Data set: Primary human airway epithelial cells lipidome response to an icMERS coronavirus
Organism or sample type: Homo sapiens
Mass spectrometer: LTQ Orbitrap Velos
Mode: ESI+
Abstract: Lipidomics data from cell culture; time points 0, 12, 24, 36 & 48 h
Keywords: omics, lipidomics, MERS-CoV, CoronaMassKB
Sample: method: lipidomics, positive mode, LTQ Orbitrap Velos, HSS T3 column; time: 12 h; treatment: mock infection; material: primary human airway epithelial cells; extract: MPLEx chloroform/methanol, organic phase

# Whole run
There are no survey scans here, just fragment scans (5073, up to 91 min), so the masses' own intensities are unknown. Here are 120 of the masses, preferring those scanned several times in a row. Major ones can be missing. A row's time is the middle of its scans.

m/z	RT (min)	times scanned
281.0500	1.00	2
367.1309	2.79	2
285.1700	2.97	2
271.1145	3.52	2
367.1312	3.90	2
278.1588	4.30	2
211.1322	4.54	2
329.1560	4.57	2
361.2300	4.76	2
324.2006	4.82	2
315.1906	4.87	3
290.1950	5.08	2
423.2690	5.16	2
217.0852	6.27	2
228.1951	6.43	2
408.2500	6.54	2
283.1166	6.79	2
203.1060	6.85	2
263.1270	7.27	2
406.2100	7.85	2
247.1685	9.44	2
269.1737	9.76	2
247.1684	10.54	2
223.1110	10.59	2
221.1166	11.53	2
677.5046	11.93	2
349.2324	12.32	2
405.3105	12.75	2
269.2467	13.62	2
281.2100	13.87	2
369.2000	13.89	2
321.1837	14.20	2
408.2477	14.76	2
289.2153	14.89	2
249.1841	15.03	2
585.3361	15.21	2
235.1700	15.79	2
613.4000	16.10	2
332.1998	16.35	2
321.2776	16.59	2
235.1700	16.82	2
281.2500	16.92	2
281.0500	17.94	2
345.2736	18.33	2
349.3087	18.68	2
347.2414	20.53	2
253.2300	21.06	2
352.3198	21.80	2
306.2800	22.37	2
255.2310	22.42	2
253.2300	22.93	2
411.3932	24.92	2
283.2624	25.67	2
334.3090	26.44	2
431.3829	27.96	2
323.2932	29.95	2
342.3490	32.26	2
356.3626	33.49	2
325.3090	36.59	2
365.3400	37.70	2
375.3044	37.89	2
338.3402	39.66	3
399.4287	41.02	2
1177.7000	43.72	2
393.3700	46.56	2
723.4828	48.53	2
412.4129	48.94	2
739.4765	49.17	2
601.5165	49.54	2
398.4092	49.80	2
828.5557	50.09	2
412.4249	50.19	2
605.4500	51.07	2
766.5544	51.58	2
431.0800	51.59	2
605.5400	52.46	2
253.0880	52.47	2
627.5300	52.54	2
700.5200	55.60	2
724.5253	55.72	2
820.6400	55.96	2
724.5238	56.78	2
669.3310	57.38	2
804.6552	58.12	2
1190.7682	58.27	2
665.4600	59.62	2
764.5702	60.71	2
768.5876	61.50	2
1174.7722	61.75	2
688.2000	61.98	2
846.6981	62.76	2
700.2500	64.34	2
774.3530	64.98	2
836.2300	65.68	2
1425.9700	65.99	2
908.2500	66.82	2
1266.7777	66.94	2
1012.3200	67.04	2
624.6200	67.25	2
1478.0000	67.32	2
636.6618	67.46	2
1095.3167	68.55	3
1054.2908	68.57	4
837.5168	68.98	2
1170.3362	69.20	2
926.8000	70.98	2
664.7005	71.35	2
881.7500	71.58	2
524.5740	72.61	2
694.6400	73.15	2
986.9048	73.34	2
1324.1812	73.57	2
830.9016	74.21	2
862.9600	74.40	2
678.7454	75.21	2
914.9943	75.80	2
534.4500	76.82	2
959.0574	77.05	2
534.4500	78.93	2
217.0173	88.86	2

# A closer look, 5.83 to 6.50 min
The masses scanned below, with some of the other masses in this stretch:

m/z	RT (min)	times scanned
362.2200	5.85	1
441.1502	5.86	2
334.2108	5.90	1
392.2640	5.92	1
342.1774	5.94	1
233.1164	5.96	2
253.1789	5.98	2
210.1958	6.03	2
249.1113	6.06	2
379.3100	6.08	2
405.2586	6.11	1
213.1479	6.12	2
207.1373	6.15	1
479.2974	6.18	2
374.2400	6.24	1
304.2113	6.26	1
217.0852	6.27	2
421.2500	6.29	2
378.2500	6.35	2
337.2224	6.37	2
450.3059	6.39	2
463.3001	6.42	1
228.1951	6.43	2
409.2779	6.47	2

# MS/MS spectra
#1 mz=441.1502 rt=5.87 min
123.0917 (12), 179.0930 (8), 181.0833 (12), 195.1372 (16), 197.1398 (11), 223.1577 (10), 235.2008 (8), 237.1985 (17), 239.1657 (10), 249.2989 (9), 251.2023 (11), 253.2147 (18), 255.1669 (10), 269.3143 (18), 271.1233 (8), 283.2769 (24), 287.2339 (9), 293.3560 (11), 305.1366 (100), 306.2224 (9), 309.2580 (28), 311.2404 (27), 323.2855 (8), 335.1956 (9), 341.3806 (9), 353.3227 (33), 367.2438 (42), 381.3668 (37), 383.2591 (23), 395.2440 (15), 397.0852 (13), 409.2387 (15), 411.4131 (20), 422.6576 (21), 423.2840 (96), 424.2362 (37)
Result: Tentative composition C22H26NaO8+. Some main peaks are unassigned, so the spectrum may be mixed.

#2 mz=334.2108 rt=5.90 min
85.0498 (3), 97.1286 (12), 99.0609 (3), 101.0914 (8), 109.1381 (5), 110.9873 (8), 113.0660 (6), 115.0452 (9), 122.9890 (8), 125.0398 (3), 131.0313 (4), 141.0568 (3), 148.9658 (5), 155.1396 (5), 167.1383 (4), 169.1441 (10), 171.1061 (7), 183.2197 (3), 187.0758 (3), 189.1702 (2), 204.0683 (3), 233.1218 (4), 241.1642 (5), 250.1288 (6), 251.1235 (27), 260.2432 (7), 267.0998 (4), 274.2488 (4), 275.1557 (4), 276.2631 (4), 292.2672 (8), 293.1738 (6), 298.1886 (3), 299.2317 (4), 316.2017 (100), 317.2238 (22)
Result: Ion C18H28N3O3+, likely [M+H]+ of C18H27N3O3; structure open.
Peak assignments:
- 316.2017: C18H26N3O2+ (H2O lost)

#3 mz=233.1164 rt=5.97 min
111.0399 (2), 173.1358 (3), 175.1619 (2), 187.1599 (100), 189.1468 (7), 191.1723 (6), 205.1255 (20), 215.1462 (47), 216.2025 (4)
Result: Composition C14H17O3+; not identified further. A better scan would help confirm this. Some main peaks are unassigned, so the spectrum may be mixed.

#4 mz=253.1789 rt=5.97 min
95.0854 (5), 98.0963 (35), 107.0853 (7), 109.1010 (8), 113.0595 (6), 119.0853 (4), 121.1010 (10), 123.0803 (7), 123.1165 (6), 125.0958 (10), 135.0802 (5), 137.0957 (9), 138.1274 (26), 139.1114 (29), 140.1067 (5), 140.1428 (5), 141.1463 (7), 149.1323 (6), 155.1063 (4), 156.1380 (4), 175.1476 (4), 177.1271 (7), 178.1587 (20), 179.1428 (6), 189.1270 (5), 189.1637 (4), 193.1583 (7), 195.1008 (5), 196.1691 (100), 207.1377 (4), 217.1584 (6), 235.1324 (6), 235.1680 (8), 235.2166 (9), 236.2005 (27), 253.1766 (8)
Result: Ion C15H25O3+, likely [M+H]+ of C15H24O3; structure open. Some main peaks are unassigned, so the spectrum may be mixed.

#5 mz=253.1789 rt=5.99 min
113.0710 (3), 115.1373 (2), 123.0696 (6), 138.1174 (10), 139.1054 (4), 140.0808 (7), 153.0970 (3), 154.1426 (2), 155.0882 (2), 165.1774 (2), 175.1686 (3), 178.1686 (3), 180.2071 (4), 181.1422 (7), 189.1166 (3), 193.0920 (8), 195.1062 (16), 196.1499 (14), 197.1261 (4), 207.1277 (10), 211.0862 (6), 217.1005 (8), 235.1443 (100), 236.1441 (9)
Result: Composition C15H25O3+; not identified further. A better scan would help confirm this. Some main peaks are unassigned, so the spectrum may be mixed.

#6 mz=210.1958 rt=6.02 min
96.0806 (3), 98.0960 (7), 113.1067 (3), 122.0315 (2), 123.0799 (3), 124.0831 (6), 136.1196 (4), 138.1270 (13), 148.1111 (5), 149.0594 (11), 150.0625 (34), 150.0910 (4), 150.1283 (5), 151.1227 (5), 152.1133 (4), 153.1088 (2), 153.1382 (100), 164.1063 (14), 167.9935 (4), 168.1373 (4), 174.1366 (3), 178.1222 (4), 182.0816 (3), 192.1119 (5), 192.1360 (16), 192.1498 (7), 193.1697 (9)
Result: Tentative composition C12H24N3+.
Peak assignments:
- 193.1697: C12H21N2+ (NH3 lost)
- 153.1382: C9H17N2+ (C3H7N lost)
- 151.1227: C9H15N2+ (C3H9N lost)
- 150.1283: C10H16N+ (C2H8N2 lost)
- 138.1270: C9H16N+ (C3H8N2 lost)
- 98.0960: C6H12N+ (C6H12N2 lost)

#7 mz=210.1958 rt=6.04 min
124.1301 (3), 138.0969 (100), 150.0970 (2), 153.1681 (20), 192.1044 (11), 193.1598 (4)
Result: Composition C12H24N3+; not identified further. A better scan would help confirm this. Some main peaks are unassigned, so the spectrum may be mixed.

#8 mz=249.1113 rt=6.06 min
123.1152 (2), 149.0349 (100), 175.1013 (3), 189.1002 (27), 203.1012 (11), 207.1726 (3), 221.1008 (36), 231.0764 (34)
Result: Composition C14H17O4+; not identified further. A better scan would help confirm this. Some main peaks are unassigned, so the spectrum may be mixed.

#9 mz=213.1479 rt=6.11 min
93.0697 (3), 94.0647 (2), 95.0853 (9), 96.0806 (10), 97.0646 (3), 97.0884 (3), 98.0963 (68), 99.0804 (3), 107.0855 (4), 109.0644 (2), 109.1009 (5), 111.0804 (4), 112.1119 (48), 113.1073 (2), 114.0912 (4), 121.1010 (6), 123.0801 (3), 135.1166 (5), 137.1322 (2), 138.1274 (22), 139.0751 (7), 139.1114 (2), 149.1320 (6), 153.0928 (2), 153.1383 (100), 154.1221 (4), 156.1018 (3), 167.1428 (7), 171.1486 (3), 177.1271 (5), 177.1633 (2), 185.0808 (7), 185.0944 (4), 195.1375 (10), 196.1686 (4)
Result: Ion C12H21O3+, likely [M+H]+ of C12H20O3; structure open. Some main peaks are unassigned, so the spectrum may be mixed.

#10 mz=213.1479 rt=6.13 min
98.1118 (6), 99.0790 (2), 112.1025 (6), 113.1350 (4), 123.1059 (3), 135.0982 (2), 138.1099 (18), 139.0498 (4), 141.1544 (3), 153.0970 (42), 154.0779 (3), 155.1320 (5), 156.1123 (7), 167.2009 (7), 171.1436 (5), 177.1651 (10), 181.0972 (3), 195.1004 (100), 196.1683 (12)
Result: Composition C12H21O3+; not identified further. A better scan would help confirm this. Some main peaks are unassigned, so the spectrum may be mixed.

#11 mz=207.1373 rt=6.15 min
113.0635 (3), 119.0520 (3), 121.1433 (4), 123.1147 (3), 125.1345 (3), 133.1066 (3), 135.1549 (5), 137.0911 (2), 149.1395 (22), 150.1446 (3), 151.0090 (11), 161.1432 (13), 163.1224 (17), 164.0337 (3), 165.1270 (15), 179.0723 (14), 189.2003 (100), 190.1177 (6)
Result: Tentative composition C13H19O2+. A better scan would help confirm this. Some main peaks are unassigned, so the spectrum may be mixed.

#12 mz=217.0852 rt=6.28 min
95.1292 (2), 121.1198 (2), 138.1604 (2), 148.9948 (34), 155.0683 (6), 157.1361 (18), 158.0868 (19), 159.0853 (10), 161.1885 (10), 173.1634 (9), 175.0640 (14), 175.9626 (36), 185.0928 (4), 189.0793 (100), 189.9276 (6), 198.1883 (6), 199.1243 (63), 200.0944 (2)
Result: Composition C13H13O3+; not identified further. A better scan would help confirm this. Some main peaks are unassigned, so the spectrum may be mixed.

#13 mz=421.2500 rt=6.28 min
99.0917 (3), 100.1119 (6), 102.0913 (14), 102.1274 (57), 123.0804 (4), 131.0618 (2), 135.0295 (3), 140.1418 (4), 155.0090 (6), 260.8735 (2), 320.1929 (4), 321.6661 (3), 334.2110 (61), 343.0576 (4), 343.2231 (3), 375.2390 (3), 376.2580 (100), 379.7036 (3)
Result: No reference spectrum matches. No formula scored well. Low-mass fragments fit 102.1274 C6H16N+, 102.0913 C5H12NO+, 100.1119 C6H14N+.

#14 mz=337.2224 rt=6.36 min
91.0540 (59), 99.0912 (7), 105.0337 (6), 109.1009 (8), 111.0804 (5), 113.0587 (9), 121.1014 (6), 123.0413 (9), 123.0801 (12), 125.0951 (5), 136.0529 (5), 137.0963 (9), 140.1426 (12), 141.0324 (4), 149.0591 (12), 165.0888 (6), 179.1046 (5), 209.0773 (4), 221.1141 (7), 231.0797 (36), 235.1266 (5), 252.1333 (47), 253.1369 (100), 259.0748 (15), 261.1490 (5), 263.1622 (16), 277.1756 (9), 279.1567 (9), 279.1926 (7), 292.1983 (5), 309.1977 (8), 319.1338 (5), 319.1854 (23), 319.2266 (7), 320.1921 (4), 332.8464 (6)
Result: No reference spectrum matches. No formula scored well. Low-mass fragments fit 140.1426 C9H18N+, 137.0963 C9H13O+, 123.0801 C8H11O+, 121.1014 C9H13+, 111.0804 C7H11O+, 109.1009 C8H13+, 99.0912 C5H11N2+, 91.0540 C7H7+.

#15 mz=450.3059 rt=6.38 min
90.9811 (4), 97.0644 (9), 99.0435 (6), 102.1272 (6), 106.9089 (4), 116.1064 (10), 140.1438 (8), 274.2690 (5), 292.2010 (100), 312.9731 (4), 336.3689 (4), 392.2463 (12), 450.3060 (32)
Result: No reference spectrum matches. No formula scored well. Low-mass fragments fit 140.1438 C9H18N+, 102.1272 C6H16N+.

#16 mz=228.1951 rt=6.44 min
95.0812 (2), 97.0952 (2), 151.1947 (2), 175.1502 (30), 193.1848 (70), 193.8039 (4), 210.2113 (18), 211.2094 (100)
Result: Tentative composition C13H26NO2+. Some main peaks are unassigned, so the spectrum may be mixed.

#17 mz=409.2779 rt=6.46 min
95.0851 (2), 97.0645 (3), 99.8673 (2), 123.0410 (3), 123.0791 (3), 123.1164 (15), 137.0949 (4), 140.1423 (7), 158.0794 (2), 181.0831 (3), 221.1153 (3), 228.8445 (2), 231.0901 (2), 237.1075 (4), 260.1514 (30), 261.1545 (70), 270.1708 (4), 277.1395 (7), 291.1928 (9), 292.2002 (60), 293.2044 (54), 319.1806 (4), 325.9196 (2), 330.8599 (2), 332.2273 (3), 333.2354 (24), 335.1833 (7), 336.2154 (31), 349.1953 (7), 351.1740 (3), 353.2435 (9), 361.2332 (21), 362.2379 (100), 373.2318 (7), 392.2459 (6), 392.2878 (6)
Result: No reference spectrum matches. No formula scored well. Low-mass fragments fit 140.1423 C9H18N+, 123.1164 C9H15+.

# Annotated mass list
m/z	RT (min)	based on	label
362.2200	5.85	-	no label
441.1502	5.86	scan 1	tentatively C22H26NaO8+ (the spectrum may be mixed)
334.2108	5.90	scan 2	probably C18H27N3O3 [M+H]+
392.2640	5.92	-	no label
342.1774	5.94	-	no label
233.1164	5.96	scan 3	probably C14H17O3+ (the spectrum may be mixed)
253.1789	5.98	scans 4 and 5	probably C15H24O3 [M+H]+ (the spectrum may be mixed)
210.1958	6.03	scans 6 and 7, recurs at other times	tentatively C12H24N3+ (perhaps background, or a peak's tail)
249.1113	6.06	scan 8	probably C14H17O4+ (the spectrum may be mixed)
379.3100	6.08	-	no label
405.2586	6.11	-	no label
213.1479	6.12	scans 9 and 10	probably C12H20O3 [M+H]+ (the spectrum may be mixed)
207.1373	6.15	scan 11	tentatively C13H19O2+ (the spectrum may be mixed)
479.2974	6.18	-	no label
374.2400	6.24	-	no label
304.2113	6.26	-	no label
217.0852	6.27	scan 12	probably C13H13O3+ (the spectrum may be mixed)
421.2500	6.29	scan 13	no label
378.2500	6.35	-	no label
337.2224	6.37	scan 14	no label
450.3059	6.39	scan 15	no label
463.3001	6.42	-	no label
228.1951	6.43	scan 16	tentatively C13H26NO2+ (the spectrum may be mixed)
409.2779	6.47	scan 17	no label